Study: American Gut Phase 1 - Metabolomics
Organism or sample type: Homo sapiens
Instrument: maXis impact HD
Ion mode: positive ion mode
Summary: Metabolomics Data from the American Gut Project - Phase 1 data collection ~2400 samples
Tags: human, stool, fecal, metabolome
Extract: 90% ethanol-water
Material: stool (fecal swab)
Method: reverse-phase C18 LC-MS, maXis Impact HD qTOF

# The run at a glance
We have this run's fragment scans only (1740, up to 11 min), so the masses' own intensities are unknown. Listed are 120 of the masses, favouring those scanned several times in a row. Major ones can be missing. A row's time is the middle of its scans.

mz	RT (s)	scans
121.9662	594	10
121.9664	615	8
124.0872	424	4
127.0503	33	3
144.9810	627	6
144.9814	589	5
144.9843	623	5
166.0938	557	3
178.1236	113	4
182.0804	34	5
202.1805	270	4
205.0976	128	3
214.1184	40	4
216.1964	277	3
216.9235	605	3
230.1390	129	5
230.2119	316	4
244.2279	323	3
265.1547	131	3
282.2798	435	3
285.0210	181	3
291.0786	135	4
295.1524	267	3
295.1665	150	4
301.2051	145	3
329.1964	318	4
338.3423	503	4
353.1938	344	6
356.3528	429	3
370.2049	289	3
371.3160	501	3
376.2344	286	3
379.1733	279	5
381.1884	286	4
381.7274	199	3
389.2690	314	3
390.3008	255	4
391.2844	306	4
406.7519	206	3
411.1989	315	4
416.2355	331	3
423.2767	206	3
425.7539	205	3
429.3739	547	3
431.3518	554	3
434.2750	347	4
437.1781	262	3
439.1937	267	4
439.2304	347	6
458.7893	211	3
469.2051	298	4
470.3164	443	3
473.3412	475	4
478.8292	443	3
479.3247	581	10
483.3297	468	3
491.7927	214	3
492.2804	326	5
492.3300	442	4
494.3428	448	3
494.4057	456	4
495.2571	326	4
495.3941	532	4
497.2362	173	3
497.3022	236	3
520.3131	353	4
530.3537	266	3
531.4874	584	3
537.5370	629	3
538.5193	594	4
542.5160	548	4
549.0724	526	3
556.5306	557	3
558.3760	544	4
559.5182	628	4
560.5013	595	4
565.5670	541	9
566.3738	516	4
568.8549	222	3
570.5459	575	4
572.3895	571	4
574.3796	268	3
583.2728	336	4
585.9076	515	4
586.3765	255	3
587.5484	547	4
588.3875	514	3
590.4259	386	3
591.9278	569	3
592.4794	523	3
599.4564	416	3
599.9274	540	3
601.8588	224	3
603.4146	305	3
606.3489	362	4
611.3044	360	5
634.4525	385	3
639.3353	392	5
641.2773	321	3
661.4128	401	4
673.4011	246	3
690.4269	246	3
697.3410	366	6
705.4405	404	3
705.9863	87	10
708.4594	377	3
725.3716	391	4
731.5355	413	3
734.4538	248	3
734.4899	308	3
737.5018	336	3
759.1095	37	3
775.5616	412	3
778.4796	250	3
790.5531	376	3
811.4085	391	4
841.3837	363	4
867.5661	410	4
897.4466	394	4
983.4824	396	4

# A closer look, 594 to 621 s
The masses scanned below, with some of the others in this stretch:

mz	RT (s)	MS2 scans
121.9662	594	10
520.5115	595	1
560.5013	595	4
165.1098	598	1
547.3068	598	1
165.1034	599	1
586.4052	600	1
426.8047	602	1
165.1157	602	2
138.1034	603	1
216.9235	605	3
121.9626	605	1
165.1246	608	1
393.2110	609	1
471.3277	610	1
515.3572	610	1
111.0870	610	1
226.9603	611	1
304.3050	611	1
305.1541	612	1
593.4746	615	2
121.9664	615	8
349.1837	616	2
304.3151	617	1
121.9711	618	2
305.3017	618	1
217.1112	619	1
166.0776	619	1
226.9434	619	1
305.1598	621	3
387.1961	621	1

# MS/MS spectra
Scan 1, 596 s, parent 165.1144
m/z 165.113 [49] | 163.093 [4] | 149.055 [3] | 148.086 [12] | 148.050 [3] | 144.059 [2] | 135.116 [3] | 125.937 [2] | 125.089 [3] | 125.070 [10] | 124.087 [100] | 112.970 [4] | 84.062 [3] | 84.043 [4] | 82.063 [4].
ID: Best ion formula, uncertain: C8H13N4+. This scan alone may not settle the call. Confidence 0.81.
Peak formulas, by exact mass: m/z 124.087 C6H10N3+ loss of C2H3N | m/z 148.086 C8H10N3+ loss of NH3 | m/z 165.113 C8H13N4+ precursor

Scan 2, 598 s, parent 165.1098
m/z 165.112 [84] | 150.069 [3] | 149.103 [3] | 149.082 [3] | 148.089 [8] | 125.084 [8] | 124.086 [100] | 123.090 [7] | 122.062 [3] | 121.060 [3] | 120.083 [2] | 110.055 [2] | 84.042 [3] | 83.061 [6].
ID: Best ion formula, uncertain: C6H14N4Na+. This spectrum alone may not be enough to confirm it. Confidence 0.71.
Peak formulas, by exact mass: m/z 83.061 C4H7N2+ loss of C2H7N2Na | m/z 124.086 C6H10N3+ | m/z 165.112 C6H14N4Na+ precursor

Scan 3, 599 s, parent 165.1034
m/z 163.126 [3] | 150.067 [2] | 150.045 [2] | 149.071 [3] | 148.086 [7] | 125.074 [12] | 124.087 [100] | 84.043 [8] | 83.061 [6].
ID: Low-mass fragments fit 83.061 C4H7N2+.

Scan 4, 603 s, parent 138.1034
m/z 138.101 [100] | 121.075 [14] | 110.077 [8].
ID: Best ion formula, uncertain: C7H12N3+. This scan alone may not settle the call. Confidence 0.58.
Peak formulas, by exact mass: m/z 121.075 C7H9N2+ loss of NH3 | m/z 138.101 C7H12N3+ precursor

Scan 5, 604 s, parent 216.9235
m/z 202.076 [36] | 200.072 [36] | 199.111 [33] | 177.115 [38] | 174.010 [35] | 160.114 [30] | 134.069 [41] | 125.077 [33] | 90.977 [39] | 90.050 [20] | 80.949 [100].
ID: Reads as salt cluster ion (C2O2ClF3Na3+). This scan alone may not settle the call. Confidence 0.95.

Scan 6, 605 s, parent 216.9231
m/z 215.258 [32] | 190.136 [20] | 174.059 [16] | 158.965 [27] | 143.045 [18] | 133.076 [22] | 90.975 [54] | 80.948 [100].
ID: Likely inorganic or metal-containing ion. Confidence 0.80.

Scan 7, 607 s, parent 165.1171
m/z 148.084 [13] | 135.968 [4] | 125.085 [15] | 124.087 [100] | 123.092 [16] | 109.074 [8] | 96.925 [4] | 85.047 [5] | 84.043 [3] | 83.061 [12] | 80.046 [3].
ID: Unknown.

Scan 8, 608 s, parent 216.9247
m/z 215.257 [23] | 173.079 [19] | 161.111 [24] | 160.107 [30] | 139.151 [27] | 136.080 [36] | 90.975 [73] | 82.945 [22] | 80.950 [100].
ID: Likely inorganic or metal-containing ion. This scan alone may not settle the call. Confidence 0.65.

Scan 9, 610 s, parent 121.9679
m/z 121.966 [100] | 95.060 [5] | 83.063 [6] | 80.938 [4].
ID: Likely inorganic or metal-containing ion. This scan alone may not settle the call. Confidence 0.72.

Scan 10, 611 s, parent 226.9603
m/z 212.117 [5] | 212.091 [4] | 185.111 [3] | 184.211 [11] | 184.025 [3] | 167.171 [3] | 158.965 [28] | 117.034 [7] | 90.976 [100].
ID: Likely inorganic or metal-containing ion. This scan alone may not settle the call. Confidence 0.61.

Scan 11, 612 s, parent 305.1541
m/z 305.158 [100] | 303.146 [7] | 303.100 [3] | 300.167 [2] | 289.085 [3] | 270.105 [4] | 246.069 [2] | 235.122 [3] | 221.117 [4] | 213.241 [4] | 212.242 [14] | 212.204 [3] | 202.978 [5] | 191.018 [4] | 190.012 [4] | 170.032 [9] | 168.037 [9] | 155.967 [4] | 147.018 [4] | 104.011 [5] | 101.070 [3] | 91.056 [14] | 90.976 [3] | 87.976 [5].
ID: Best ion formula, uncertain: C16H22ClN4+. This scan alone may not settle the call.

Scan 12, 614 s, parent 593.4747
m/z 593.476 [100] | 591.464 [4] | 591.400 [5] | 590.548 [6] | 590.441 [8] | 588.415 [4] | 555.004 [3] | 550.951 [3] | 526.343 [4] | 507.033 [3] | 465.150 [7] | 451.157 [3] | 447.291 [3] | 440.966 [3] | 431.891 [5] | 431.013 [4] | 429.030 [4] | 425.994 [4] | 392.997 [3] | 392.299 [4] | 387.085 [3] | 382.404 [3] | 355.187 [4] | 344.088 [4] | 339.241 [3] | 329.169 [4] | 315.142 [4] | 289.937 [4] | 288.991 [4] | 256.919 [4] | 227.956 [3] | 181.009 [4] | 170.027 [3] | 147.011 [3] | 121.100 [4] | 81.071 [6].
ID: Best ion formula, uncertain: C36H65O6+. This scan alone may not settle the call.

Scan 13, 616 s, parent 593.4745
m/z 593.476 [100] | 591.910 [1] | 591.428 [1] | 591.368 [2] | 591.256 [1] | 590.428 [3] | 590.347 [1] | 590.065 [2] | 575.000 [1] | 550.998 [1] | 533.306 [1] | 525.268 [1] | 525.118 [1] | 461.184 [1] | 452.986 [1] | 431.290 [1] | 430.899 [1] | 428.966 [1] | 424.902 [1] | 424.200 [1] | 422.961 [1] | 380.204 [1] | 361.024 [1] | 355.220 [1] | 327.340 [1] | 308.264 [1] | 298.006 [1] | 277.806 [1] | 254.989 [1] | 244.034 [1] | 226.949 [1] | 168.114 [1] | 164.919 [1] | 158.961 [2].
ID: Best ion formula, uncertain: C36H65O6+. This scan alone may not settle the call.

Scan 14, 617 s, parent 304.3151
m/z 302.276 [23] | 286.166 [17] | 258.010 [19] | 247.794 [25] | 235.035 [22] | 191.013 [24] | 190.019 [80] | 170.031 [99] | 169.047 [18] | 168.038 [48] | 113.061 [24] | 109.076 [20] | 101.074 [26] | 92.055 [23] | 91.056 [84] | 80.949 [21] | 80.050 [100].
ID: Low-mass fragments fit 80.050 C5H6N+.

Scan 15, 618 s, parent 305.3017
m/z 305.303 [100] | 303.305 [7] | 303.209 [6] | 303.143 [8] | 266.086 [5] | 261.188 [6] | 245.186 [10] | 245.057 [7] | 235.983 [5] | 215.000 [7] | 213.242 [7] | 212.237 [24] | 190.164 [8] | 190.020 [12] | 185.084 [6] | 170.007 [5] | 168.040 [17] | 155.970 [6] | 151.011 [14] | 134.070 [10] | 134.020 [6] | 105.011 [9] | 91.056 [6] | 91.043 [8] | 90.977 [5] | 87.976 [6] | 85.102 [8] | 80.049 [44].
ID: Low-mass fragments fit 85.102 C6H13+, 80.049 C5H6N+.

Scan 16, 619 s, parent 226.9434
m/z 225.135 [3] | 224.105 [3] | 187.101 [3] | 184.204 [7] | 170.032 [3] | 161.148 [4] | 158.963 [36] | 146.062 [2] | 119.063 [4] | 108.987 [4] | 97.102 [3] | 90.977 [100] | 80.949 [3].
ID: Likely inorganic or metal-containing ion. This scan alone may not settle the call. Confidence 0.78.

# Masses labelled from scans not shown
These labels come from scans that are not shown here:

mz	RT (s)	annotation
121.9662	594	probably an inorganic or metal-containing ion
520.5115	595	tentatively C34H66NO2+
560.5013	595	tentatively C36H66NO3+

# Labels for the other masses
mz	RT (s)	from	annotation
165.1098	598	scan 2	tentatively C6H14N4Na+
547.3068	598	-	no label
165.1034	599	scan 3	no label
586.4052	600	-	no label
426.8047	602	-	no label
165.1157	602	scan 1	tentatively C8H13N4+
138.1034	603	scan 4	tentatively C7H12N3+
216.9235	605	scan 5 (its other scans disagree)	probably a salt cluster ion
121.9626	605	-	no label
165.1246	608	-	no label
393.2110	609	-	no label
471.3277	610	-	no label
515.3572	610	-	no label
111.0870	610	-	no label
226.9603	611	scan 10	probably an inorganic or metal-containing ion
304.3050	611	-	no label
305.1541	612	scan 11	tentatively C16H22ClN4+
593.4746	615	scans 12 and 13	tentatively C36H65O6+
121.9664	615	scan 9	probably an inorganic or metal-containing ion
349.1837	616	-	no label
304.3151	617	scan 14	no label
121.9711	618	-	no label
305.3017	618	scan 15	no label
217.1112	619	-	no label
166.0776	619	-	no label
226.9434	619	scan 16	probably an inorganic or metal-containing ion
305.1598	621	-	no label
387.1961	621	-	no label